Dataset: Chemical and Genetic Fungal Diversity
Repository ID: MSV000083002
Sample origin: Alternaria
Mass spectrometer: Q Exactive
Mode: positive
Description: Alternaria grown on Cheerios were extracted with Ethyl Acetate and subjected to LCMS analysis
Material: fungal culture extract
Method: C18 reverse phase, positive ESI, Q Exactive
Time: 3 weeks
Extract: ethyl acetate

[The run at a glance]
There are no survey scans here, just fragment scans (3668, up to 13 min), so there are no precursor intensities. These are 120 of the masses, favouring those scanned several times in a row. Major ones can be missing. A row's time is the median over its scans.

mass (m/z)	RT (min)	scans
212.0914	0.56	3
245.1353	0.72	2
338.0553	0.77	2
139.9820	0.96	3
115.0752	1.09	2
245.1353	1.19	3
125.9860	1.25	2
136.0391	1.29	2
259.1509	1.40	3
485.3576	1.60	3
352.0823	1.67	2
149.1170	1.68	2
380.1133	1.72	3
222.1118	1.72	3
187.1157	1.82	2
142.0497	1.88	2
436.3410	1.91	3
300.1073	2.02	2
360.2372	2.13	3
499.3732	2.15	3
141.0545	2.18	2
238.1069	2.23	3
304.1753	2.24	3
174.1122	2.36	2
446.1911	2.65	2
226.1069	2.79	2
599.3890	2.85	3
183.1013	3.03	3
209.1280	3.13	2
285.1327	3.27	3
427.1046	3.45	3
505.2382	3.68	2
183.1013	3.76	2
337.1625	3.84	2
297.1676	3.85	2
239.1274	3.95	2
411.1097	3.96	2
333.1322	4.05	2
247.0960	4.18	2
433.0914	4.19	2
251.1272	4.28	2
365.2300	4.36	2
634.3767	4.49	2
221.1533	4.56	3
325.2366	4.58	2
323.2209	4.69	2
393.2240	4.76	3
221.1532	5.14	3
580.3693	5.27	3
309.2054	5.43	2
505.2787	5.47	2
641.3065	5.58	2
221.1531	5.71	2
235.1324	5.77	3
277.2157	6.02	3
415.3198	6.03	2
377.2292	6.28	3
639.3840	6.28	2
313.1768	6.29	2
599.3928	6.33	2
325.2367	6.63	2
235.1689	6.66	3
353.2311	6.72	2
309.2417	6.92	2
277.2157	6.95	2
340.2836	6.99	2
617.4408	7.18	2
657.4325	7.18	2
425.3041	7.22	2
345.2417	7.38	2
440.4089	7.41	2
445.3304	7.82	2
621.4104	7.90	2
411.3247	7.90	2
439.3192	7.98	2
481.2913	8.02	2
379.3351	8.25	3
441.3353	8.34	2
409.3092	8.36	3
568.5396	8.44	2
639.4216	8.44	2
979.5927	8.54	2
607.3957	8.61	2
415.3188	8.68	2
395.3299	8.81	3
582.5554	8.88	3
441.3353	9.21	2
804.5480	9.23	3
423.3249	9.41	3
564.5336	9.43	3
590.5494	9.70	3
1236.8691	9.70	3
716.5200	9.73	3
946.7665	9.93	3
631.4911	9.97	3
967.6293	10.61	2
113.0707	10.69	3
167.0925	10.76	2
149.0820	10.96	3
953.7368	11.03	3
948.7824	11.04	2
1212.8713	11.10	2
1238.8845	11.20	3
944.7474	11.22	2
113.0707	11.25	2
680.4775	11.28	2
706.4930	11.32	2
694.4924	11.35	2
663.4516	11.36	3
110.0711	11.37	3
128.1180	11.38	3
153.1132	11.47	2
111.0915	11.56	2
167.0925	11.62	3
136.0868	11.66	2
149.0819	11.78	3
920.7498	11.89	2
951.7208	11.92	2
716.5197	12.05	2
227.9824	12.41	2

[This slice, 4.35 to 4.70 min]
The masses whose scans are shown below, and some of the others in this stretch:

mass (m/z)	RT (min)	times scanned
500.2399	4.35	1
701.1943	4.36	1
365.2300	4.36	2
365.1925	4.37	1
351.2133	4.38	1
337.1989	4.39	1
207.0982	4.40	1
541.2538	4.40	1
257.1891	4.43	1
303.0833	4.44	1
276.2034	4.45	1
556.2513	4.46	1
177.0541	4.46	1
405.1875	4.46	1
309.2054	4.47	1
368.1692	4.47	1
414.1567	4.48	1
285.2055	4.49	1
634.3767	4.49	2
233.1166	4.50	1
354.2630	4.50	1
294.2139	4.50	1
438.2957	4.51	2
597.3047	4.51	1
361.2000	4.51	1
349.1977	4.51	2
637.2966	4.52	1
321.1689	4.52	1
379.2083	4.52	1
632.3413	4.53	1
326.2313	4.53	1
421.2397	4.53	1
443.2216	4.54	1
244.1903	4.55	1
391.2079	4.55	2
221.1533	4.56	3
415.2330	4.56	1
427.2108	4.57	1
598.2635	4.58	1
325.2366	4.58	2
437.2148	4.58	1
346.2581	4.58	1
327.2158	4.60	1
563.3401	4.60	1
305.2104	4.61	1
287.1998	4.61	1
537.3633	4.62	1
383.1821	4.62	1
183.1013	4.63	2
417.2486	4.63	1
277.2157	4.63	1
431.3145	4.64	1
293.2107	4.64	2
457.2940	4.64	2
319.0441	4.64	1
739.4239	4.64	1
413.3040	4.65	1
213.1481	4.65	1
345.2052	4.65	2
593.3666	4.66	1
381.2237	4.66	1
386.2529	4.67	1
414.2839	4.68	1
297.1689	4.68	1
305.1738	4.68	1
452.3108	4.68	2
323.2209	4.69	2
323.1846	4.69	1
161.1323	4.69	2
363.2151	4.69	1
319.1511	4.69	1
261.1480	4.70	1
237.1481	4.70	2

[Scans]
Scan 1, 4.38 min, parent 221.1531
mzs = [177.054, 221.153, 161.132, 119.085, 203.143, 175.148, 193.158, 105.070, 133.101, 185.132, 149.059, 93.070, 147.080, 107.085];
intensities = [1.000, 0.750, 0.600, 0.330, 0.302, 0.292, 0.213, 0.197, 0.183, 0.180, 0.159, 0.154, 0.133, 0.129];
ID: Ion formula C14H21O2+; adduct and structure open.
Peaks:
  m/z 93.070 C7H9+
  m/z 105.070 C8H9+
  m/z 107.085 C8H11+
  m/z 119.085 C9H11+
  m/z 133.101 C10H13+ loss of C4H8O2
  m/z 147.080 C10H11O+ loss of C4H10O
  m/z 149.059 C9H9O2+ loss of C5H12
  m/z 161.132 C12H17+ loss of C2H4O2
  m/z 175.148 C13H19+ loss of CH2O2
  m/z 185.132 C14H17+ loss of 2 H2O
  m/z 193.158 C13H21O+ loss of CO
  m/z 203.143 C14H19O+ loss of H2O
  m/z 221.153 C14H21O2+ (precursor)

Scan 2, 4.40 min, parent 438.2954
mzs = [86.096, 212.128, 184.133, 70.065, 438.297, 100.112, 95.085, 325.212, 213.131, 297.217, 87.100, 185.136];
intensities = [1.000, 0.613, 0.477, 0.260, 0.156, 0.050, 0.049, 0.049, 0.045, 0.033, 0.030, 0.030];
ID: C23H40N3O5+; most likely C23H39N3O5 as [M+H]+. No structure assigned.
Peaks:
  m/z 70.065 C4H8N+
  m/z 86.096 C5H12N+
  m/z 95.085 C7H11+
  m/z 100.112 C6H14N+
  m/z 184.133 C10H18NO2+
  m/z 212.128 C11H18NO3+
  m/z 325.212 C17H29N2O4+
  m/z 438.297 C23H40N3O5+ (precursor)

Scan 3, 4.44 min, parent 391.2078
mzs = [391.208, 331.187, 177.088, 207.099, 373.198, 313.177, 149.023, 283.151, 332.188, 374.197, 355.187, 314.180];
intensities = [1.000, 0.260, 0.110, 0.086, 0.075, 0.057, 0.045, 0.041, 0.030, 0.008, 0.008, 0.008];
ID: C20H32NaO6+; most likely C20H32O6 as [M+Na]+. No structure assigned.
Peaks:
  m/z 149.023 C8H5O3+
  m/z 177.088 C9H14NaO2+
  m/z 207.099 C10H16NaO3+
  m/z 283.151 C13H24NaO5+
  m/z 313.177 C18H26NaO3+ loss of C2H6O3
  m/z 331.187 C18H28NaO4+ loss of C2H4O2
  m/z 373.198 C20H30NaO5+ loss of H2O
  m/z 391.208 C20H32NaO6+ (precursor)

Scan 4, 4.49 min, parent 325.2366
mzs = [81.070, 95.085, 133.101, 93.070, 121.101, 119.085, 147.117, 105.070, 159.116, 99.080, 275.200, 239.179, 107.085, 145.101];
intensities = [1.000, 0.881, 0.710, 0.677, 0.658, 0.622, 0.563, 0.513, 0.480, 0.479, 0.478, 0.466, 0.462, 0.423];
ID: C19H33O4+; most likely C19H32O4 as [M+H]+. No structure assigned.
Peaks:
  m/z 81.070 C6H9+
  m/z 93.070 C7H9+
  m/z 95.085 C7H11+
  m/z 99.080 C6H11O+
  m/z 105.070 C8H9+
  m/z 107.085 C8H11+
  m/z 119.085 C9H11+
  m/z 133.101 C10H13+
  m/z 145.101 C11H13+
  m/z 147.117 C11H15+
  m/z 159.116 C12H15+
  m/z 239.179 C18H23+
  m/z 275.200 C18H27O2+

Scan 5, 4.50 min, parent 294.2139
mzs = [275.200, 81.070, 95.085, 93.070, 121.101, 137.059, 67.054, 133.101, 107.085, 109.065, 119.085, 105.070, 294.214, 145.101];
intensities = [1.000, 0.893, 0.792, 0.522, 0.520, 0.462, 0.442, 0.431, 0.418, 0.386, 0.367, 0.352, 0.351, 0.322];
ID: Ion formula C18H29O3+; adduct and structure open. The selected precursor is its M+1 isotope peak.

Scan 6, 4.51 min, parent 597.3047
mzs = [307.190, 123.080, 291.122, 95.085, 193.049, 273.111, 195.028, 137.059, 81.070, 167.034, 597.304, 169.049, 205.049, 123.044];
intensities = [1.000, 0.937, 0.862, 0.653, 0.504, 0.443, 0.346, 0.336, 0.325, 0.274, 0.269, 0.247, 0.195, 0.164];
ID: Tentative composition C34H45O9+.
Peaks:
  m/z 81.070 C6H9+
  m/z 95.085 C7H11+
  m/z 123.044 C7H7O2+
  m/z 123.080 C8H11O+
  m/z 137.059 C8H9O2+
  m/z 167.034 C8H7O4+
  m/z 169.049 C8H9O4+
  m/z 193.049 C10H9O4+
  m/z 195.028 C9H7O5+
  m/z 205.049 C11H9O4+
  m/z 273.111 C16H17O4+
  m/z 291.122 C16H19O5+
  m/z 307.190 C18H27O4+
  m/z 597.304 C34H45O9+ (precursor)

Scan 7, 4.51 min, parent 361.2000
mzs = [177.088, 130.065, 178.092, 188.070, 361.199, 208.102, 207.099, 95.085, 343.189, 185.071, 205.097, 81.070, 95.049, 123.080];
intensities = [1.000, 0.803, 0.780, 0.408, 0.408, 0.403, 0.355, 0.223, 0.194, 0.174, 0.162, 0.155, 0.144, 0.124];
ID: Tentative composition C21H29O5+. Some main peaks are unassigned, so the spectrum may be mixed.

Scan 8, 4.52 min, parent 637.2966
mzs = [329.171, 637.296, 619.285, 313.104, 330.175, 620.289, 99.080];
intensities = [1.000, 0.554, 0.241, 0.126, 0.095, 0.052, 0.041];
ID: Tentative composition C34H46NaO10+.
Peaks:
  m/z 99.080 C6H11O+
  m/z 313.104 C16H18NaO5+
  m/z 329.171 C18H26NaO4+
  m/z 619.285 C34H44NaO9+ loss of H2O
  m/z 637.296 C34H46NaO10+ (precursor)

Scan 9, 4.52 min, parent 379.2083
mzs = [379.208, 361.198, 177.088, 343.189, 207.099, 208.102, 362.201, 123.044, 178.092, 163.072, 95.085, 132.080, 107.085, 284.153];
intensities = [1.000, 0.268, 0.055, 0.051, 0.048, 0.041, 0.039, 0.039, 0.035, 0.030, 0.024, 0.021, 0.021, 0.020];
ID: C19H32NaO6+; most likely C19H32O6 as [M+Na]+. No structure assigned. A better scan would help confirm this.
Peaks:
  m/z 95.085 C7H11+
  m/z 107.085 C8H11+
  m/z 123.044 C7H7O2+
  m/z 163.072 C8H12NaO2+
  m/z 177.088 C9H14NaO2+
  m/z 207.099 C10H16NaO3+
  m/z 361.198 C19H30NaO5+ loss of H2O
  m/z 379.208 C19H32NaO6+ (precursor)

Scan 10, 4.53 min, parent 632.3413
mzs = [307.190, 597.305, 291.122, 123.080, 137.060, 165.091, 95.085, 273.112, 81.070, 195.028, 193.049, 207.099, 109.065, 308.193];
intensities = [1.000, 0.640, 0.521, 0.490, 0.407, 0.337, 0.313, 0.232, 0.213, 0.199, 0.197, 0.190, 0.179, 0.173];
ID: Tentative composition C34H50NO10+.
Peaks:
  m/z 81.070 C6H9+
  m/z 95.085 C7H11+
  m/z 109.065 C7H9O+
  m/z 123.080 C8H11O+
  m/z 137.060 C8H9O2+
  m/z 165.091 C10H13O2+
  m/z 193.049 C10H9O4+
  m/z 195.028 C9H7O5+
  m/z 273.112 C16H17O4+
  m/z 291.122 C16H19O5+
  m/z 307.190 C18H27O4+
  m/z 597.305 C34H45O9+ loss of H2O + NH3

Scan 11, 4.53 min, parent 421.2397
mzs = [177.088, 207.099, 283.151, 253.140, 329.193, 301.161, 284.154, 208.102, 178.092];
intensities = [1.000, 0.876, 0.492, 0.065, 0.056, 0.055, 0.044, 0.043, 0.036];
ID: [M+H]+ of C16H32N6O7, probably COCOCN(COC)c1nc(N(COC)COC)nc(N(COC)COC)n1.
Structure candidates for C16H32N6O7 [M+H]+, most likely first:
  COCOCN(COC)c1nc(N(COC)COC)nc(N(COC)COC)n1 0.76
  not listed 0.24
Peaks:
  m/z 177.088 C7H9N6+
  m/z 207.099 C8H11N6O+
  m/z 301.161 C11H21N6O4+
  m/z 329.193 C13H25N6O4+ loss of C3H8O3

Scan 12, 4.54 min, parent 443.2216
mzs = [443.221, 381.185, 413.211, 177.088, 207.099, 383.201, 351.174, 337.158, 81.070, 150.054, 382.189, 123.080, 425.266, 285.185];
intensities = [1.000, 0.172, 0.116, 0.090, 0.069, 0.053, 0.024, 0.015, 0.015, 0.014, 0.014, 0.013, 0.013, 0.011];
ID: Comes out with scan 11, and the two masses fit one molecule, C16H32N6O7, as [M+H]+ there and [M+Na]+ here. Tentatively COCOCN(COC)c1nc(N(COC)COC)nc(N(COC)COC)n1 or a related isomer (C16H32N6O7, [M+Na]+).
Structure candidates for C16H32N6O7 [M+Na]+, most likely first:
  COCOCN(COC)c1nc(N(COC)COC)nc(N(COC)COC)n1 0.27
  COCN(COC)c1nc(N(COC)COC)nc(N(COC)COCCO)n1 (in silico) 0.12
  not listed 0.61
Peaks:
  m/z 81.070 C6H9+
  m/z 123.080 C8H11O+
  m/z 150.054 C8H8NO2+
  m/z 337.158 C12H22N6NaO4+
  m/z 351.174 C13H24N6NaO4+ loss of C3H8O3
  m/z 381.185 C14H26N6NaO5+ loss of C2H6O2
  m/z 383.201 C14H28N6NaO5+ loss of C2H4O2
  m/z 413.211 C15H30N6NaO6+ loss of CH2O
  m/z 443.221 C16H32N6NaO7+ (precursor)

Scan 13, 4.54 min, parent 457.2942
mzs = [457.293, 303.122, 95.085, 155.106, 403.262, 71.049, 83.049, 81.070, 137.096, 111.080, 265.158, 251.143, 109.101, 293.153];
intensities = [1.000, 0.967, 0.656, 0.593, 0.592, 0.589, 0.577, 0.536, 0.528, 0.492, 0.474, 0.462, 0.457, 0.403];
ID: Tentative composition C28H41O5+.
Peaks:
  m/z 71.049 C4H7O+
  m/z 81.070 C6H9+
  m/z 83.049 C5H7O+
  m/z 95.085 C7H11+
  m/z 109.101 C8H13+
  m/z 111.080 C7H11O+
  m/z 137.096 C9H13O+
  m/z 155.106 C9H15O2+
  m/z 251.143 C18H19O+
  m/z 265.158 C19H21O+
  m/z 303.122 C17H19O5+
  m/z 403.262 C28H35O2+ loss of 3 H2O
  m/z 457.293 C28H41O5+ (precursor)

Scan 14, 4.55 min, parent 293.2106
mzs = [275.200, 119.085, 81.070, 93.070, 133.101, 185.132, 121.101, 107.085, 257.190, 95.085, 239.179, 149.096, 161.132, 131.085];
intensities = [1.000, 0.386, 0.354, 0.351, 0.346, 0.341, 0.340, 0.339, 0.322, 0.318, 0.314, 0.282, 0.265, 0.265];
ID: Ion formula C18H29O3+; adduct and structure open.
Peaks:
  m/z 81.070 C6H9+
  m/z 93.070 C7H9+
  m/z 95.085 C7H11+
  m/z 107.085 C8H11+
  m/z 119.085 C9H11+
  m/z 131.085 C10H11+
  m/z 133.101 C10H13+
  m/z 149.096 C10H13O+
  m/z 161.132 C12H17+
  m/z 239.179 C18H23+ loss of 3 H2O
  m/z 257.190 C18H25O+ loss of 2 H2O
  m/z 275.200 C18H27O2+ loss of H2O

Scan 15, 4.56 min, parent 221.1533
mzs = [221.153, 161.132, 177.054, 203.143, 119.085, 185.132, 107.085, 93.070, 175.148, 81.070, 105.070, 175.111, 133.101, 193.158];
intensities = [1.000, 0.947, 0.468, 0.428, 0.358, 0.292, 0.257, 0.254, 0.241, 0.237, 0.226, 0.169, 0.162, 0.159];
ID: Ion formula C14H21O2+; adduct and structure open.
Peaks:
  m/z 81.070 C6H9+
  m/z 93.070 C7H9+
  m/z 105.070 C8H9+
  m/z 107.085 C8H11+
  m/z 119.085 C9H11+
  m/z 133.101 C10H13+ loss of C4H8O2
  m/z 161.132 C12H17+ loss of C2H4O2
  m/z 175.111 C12H15O+ loss of C2H6O
  m/z 175.148 C13H19+ loss of CH2O2
  m/z 185.132 C14H17+ loss of 2 H2O
  m/z 193.158 C13H21O+ loss of CO
  m/z 203.143 C14H19O+ loss of H2O
  m/z 221.153 C14H21O2+ (precursor)

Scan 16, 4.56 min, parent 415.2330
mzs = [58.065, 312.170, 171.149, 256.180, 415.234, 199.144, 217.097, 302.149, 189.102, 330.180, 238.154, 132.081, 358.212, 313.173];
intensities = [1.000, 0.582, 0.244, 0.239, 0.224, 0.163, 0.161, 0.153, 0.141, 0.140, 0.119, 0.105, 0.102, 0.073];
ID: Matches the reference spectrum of Tentoxin. Formula C22H30N4O4, ion [M+H]+, structure CC(C)CC1NC(=O)C(C)N(C)C(=O)CNC(=O)C(=Cc2ccccc2)N(C)C1=O. Isomers are not excluded.
Peaks:
  m/z 58.065 C3H8N+
  m/z 132.081 C9H10N+
  m/z 171.149 C9H19N2O+
  m/z 189.102 C11H13N2O+
  m/z 199.144 C10H19N2O2+
  m/z 217.097 C12H13N2O2+
  m/z 238.154 C12H20N3O2+
  m/z 256.180 C16H22N3+
  m/z 302.149 C16H20N3O3+
  m/z 312.170 C18H22N3O2+
  m/z 330.180 C18H24N3O3+ loss of C4H7NO
  m/z 358.212 C20H28N3O3+ loss of C2H3NO
  m/z 415.234 C22H31N4O4+ (precursor)

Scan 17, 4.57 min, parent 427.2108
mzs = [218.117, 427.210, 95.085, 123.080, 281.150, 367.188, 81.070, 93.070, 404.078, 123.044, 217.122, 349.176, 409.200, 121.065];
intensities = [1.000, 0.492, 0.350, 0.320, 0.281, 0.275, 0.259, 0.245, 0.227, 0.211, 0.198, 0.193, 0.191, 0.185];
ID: Tentative composition C25H31O6+.
Peaks:
  m/z 81.070 C6H9+
  m/z 93.070 C7H9+
  m/z 95.085 C7H11+
  m/z 121.065 C8H9O+
  m/z 123.044 C7H7O2+
  m/z 123.080 C8H11O+
  m/z 217.122 C14H17O2+
  m/z 409.200 C25H29O5+ loss of H2O
  m/z 427.210 C25H31O6+ (precursor)

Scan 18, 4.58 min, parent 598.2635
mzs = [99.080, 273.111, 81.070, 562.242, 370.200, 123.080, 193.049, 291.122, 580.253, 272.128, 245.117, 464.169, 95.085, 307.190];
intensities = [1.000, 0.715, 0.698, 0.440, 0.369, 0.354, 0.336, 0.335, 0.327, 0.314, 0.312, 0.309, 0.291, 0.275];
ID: Tentative composition C32H40NO10+.
Peaks:
  m/z 81.070 C6H9+
  m/z 95.085 C7H11+
  m/z 99.080 C6H11O+
  m/z 123.080 C8H11O+
  m/z 193.049 C10H9O4+
  m/z 245.117 C15H17O3+
  m/z 272.128 C16H18NO3+
  m/z 273.111 C16H17O4+
  m/z 291.122 C16H19O5+
  m/z 307.190 C18H27O4+
  m/z 370.200 C22H28NO4+
  m/z 464.169 C26H26NO7+
  m/z 562.242 C32H36NO8+ loss of 2 H2O
  m/z 580.253 C32H38NO9+ loss of H2O

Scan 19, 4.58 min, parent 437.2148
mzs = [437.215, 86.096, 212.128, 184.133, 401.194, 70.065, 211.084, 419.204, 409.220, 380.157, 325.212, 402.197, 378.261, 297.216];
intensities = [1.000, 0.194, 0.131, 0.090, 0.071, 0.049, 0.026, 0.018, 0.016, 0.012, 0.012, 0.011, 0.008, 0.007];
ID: [M+Na]+ of C22H30N4O4; probably Tentoxin, CC(C)CC1NC(=O)C(C)N(C)C(=O)CNC(=O)C(=Cc2ccccc2)N(C)C1=O or a near isomer. Class: Carboxylic acids and derivatives.
Peaks:
  m/z 70.065 C4H8N+
  m/z 86.096 C5H12N+
  m/z 184.133 C10H18NO2+
  m/z 211.084 C11H12N2NaO+
  m/z 212.128 C11H18NO3+
  m/z 380.157 C19H23N3NaO4+ loss of C3H7N
  m/z 409.220 C21H30N4NaO3+ loss of CO
  m/z 419.204 C22H28N4NaO3+ loss of H2O
  m/z 437.215 C22H30N4NaO4+ (precursor)

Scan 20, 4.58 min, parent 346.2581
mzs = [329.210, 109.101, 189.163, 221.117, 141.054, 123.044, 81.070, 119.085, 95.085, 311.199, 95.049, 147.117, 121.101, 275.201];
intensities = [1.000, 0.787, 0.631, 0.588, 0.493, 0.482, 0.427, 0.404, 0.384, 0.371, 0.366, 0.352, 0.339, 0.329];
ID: C18H36NO5+; most likely C18H32O5 as [M+NH4]+. No structure assigned.
Peaks:
  m/z 81.070 C6H9+
  m/z 95.049 C6H7O+
  m/z 95.085 C7H11+
  m/z 109.101 C8H13+
  m/z 119.085 C9H11+
  m/z 123.044 C7H7O2+
  m/z 141.054 C7H9O3+
  m/z 147.117 C11H15+
  m/z 189.163 C14H21+
  m/z 275.201 C18H27O2+

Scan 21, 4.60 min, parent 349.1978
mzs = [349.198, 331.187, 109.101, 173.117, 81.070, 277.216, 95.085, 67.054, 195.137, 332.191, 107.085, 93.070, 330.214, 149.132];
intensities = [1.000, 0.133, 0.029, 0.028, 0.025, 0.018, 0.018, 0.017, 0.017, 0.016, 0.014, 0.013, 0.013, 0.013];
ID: Tentative composition C18H30NaO5+.
Peaks:
  m/z 67.054 C5H7+
  m/z 81.070 C6H9+
  m/z 93.070 C7H9+
  m/z 95.085 C7H11+
  m/z 107.085 C8H11+
  m/z 109.101 C8H13+
  m/z 149.132 C11H17+
  m/z 173.117 C9H17O3+
  m/z 195.137 C12H19O2+
  m/z 331.187 C18H28NaO4+ loss of H2O
  m/z 349.198 C18H30NaO5+ (precursor)

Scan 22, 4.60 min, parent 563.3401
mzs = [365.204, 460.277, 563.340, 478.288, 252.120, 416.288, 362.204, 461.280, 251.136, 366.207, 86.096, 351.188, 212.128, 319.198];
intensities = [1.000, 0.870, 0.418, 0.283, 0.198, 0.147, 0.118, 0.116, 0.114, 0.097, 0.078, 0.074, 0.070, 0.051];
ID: C27H48N4NaO7+; most likely C27H48N4O7 as [M+Na]+. No structure assigned.
Peaks:
  m/z 86.096 C5H12N+
  m/z 212.128 C11H18NO3+
  m/z 251.136 C11H20N2NaO3+
  m/z 252.120 C11H19NNaO4+
  m/z 351.188 C16H28N2NaO5+
  m/z 362.204 C17H29N3NaO4+
  m/z 416.288 C22H39N3NaO3+
  m/z 460.277 C23H39N3NaO5+
  m/z 478.288 C23H41N3NaO6+ loss of C4H7NO
  m/z 563.340 C27H48N4NaO7+ (precursor)

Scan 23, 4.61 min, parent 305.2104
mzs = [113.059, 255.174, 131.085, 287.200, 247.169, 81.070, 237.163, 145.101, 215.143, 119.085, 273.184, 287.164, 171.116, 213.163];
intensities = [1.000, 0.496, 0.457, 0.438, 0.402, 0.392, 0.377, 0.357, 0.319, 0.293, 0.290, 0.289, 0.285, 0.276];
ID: Ion formula C19H29O3+; adduct and structure open.
Peaks:
  m/z 81.070 C6H9+
  m/z 113.059 C6H9O2+
  m/z 119.085 C9H11+
  m/z 131.085 C10H11+
  m/z 145.101 C11H13+
  m/z 171.116 C13H15+
  m/z 213.163 C16H21+ loss of C3H8O3
  m/z 215.143 C15H19O+ loss of C4H10O2
  m/z 237.163 C18H21+
  m/z 247.169 C16H23O2+ loss of C3H6O
  m/z 255.174 C18H23O+
  m/z 273.184 C18H25O2+ loss of CH4O
  m/z 287.200 C19H27O2+ loss of H2O

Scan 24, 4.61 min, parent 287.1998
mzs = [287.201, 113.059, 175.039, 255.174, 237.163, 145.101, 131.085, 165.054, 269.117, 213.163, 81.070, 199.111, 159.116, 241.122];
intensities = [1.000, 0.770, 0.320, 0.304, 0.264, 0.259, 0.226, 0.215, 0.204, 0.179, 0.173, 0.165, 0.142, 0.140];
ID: Ion formula C19H27O2+; adduct and structure open.
Peaks:
  m/z 81.070 C6H9+
  m/z 113.059 C6H9O2+
  m/z 131.085 C10H11+
  m/z 145.101 C11H13+
  m/z 159.116 C12H15+
  m/z 199.111 C14H15O+ loss of C5H12O
  m/z 213.163 C16H21+ loss of C3H6O2
  m/z 237.163 C18H21+
  m/z 255.174 C18H23O+ loss of CH4O
  m/z 287.201 C19H27O2+ (precursor)

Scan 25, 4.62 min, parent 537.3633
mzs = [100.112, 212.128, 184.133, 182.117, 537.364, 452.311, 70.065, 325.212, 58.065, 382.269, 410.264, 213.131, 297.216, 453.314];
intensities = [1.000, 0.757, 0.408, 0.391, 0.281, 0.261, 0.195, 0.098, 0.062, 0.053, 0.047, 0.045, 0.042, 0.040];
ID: C28H49N4O6+; most likely C28H48N4O6 as [M+H]+. No structure assigned. Class: Peptidomimetics.
Peaks:
  m/z 58.065 C3H8N+
  m/z 70.065 C4H8N+
  m/z 100.112 C6H14N+
  m/z 182.117 C10H16NO2+
  m/z 184.133 C10H18NO2+
  m/z 212.128 C11H18NO3+
  m/z 297.216 C16H29N2O3+
  m/z 325.212 C17H29N2O4+
  m/z 382.269 C20H36N3O4+
  m/z 410.264 C21H36N3O5+
  m/z 452.311 C24H42N3O5+ loss of C4H7NO
  m/z 537.364 C28H49N4O6+ (precursor)

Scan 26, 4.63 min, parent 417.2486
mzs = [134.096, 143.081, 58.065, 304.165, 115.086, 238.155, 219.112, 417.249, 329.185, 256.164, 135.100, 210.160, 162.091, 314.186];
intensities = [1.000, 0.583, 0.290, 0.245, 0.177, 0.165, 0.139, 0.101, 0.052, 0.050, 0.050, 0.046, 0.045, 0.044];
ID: C22H33N4O4+; most likely C22H32N4O4 as [M+H]+. No structure assigned. Class: Carboxylic acids and derivatives.
Structure candidates for C22H32N4O4 [M+H]+, most likely first:
  CC(C)CC1N=C(O)C(C)N(C)C(=O)CN=C(O)C(Cc2ccccc2)N(C)C1=O 0.14
  CC(C)CC1NC(=O)C(Cc2ccccc2)N(C)C(=O)CNC(=O)C(C)N(C)C1=O (in silico) 0.03
  not listed 0.83
Peaks:
  m/z 58.065 C3H8N+
  m/z 115.086 C5H11N2O+
  m/z 134.096 C9H12N+
  m/z 143.081 C6H11N2O2+
  m/z 162.091 C10H12NO+
  m/z 210.160 C11H20N3O+
  m/z 219.112 C12H15N2O2+
  m/z 238.155 C12H20N3O2+
  m/z 256.164 C12H22N3O3+
  m/z 304.165 C16H22N3O3+
  m/z 314.186 C18H24N3O2+
  m/z 329.185 C19H25N2O3+ loss of C3H8N2O
  m/z 417.249 C22H33N4O4+ (precursor)

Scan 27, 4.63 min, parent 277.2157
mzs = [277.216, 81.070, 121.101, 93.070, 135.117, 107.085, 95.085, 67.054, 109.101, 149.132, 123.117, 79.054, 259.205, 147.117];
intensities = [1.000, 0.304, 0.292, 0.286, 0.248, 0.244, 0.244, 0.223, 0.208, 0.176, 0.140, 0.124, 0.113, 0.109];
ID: Ion formula C18H29O2+; adduct and structure open.
Peaks:
  m/z 67.054 C5H7+
  m/z 79.054 C6H7+
  m/z 81.070 C6H9+
  m/z 93.070 C7H9+
  m/z 95.085 C7H11+
  m/z 107.085 C8H11+
  m/z 109.101 C8H13+
  m/z 123.117 C9H15+
  m/z 135.117 C10H15+
  m/z 147.117 C11H15+
  m/z 149.132 C11H17+
  m/z 259.205 C18H27O+ loss of H2O
  m/z 277.216 C18H29O2+ (precursor)

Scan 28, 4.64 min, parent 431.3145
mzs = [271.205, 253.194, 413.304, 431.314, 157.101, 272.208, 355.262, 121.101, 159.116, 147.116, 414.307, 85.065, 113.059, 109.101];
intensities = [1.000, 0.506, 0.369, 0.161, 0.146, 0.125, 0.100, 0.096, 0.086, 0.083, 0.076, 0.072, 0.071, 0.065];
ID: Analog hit: diosgenin | CC1CCC2(OC1)OC1CC3C4CC=C5CC(O)CCC5(C)C4CCC3(C)C1C2C | [M+H]+ | delta +15.9949 | +O. Formula C27H42O4, [M+H]+. Probably an extra oxygen (hydroxylated or oxidized form); the site is not known. Treat the relationship as a lead only.
Peaks:
  m/z 109.101 C8H13+
  m/z 147.116 C11H15+
  m/z 157.101 C12H13+
  m/z 159.116 C12H15+
  m/z 253.194 C19H25+
  m/z 271.205 C19H27O+
  m/z 431.314 C27H43O4+ (precursor)

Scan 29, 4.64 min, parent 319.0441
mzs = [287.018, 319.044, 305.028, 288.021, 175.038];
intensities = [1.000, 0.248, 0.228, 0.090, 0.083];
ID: Ion formula C15H11O8+; adduct and structure open.
Peaks:
  m/z 175.038 C10H7O3+
  m/z 305.028 C14H9O8+ loss of CH2
  m/z 319.044 C15H11O8+ (precursor)

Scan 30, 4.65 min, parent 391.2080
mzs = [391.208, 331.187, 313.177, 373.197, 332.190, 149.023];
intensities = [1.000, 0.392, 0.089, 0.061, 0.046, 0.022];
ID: C20H32NaO6+; most likely C20H32O6 as [M+Na]+. No structure assigned.
Peaks:
  m/z 149.023 C8H5O3+
  m/z 313.177 C18H26NaO3+ loss of C2H6O3
  m/z 331.187 C18H28NaO4+ loss of C2H4O2
  m/z 373.197 C20H30NaO5+ loss of H2O
  m/z 391.208 C20H32NaO6+ (precursor)

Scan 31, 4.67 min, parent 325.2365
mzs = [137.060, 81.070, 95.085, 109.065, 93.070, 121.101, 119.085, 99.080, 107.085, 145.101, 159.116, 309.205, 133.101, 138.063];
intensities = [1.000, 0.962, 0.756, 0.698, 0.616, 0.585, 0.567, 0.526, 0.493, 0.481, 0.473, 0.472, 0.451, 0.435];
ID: Ion formula C19H33O4+; adduct and structure open.
Peaks:
  m/z 81.070 C6H9+
  m/z 93.070 C7H9+
  m/z 95.085 C7H11+
  m/z 99.080 C6H11O+
  m/z 107.085 C8H11+
  m/z 109.065 C7H9O+
  m/z 119.085 C9H11+
  m/z 133.101 C10H13+
  m/z 137.060 C8H9O2+
  m/z 145.101 C11H13+
  m/z 159.116 C12H15+
  m/z 309.205 C18H29O4+ loss of CH4

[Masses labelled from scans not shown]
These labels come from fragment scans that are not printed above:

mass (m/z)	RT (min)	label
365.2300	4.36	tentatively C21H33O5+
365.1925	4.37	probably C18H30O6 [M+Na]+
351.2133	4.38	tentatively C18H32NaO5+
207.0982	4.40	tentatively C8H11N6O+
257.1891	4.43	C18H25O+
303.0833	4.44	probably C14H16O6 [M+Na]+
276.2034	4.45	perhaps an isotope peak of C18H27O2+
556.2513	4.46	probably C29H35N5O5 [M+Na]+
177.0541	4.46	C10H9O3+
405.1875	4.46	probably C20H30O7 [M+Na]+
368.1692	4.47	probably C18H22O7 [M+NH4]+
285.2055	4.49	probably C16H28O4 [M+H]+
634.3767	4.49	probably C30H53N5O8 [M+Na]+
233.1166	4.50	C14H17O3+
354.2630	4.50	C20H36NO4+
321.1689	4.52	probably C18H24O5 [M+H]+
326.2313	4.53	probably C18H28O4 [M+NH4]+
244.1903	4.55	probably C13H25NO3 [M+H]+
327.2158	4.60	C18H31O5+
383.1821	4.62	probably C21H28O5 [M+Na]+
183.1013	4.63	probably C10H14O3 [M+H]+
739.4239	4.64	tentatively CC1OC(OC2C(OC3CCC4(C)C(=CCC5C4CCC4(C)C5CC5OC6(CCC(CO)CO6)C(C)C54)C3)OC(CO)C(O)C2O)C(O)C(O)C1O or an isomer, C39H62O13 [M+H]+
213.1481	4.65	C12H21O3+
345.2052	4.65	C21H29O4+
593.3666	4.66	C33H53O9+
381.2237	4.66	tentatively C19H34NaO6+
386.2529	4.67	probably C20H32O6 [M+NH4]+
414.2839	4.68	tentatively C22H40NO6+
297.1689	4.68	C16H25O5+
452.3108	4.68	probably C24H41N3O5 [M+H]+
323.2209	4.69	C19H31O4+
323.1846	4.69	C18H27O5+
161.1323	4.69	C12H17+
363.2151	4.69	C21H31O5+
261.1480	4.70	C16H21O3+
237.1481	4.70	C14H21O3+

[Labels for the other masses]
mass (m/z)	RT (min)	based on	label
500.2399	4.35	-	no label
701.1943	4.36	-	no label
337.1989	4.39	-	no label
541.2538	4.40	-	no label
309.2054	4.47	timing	probably [M+H]+ of the molecule that gives 326.2313 (C18H28O4)
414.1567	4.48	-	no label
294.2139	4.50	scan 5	perhaps an isotope peak of C18H29O3+
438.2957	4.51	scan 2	probably C23H39N3O5 [M+H]+
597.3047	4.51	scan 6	tentatively C34H45O9+
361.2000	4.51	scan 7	tentatively C21H29O5+ (the spectrum may be mixed)
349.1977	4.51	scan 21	tentatively C18H30NaO5+
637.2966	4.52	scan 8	tentatively C34H46NaO10+
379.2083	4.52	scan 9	probably C19H32O6 [M+Na]+
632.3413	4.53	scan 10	tentatively C34H50NO10+
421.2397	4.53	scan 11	likely COCOCN(COC)c1nc(N(COC)COC)nc(N(COC)COC)n1, C16H32N6O7 [M+H]+, usually a lab contaminant
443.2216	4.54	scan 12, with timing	probably [M+Na]+ of the molecule that gives 421.2397 (likely COCOCN(COC)c1nc(N(COC)COC)nc(N(COC)COC)n1), usually a lab contaminant
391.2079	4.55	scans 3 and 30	probably C20H32O6 [M+Na]+
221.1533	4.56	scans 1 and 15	C14H21O2+
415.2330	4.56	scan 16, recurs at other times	putatively Tentoxin or an isomer, C22H30N4O4 [M+H]+ (perhaps background, or a peak's tail)
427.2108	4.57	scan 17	tentatively C25H31O6+
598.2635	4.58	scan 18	tentatively C32H40NO10+
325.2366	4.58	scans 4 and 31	probably C19H32O4 [M+H]+
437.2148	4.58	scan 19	likely Tentoxin or an isomer, C22H30N4O4 [M+Na]+
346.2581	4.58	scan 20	probably C18H32O5 [M+NH4]+
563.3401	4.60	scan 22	probably C27H48N4O7 [M+Na]+
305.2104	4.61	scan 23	C19H29O3+
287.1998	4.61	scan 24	C19H27O2+
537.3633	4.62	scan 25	probably C28H48N4O6 [M+H]+
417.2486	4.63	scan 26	probably C22H32N4O4 [M+H]+
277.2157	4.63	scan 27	C18H29O2+
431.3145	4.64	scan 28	probably C27H42O4 [M+H]+
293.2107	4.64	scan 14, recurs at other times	C18H29O3+ (perhaps background, or a peak's tail)
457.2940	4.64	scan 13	tentatively C28H41O5+
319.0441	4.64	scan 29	C15H11O8+
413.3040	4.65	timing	probably [M+H-H2O]+ of the molecule that gives 431.3145 (C27H42O4)
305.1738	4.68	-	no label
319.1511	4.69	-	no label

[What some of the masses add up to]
- At 4.53 min, 2 masses probably come from one molecule, C18H28O4: 326.2313 [M+NH4]+ and 309.2054 [M+H]+.
- At 4.53 min, 2 masses probably come from one molecule, likely COCOCN(COC)c1nc(N(COC)COC)nc(N(COC)COC)n1 (C16H32N6O7), usually a lab contaminant: 421.2397 [M+H]+ and 443.2216 [M+Na]+.
- At 4.64 min, 2 masses probably come from one molecule, C27H42O4: 431.3145 [M+H]+ and 413.3040 [M+H-H2O]+.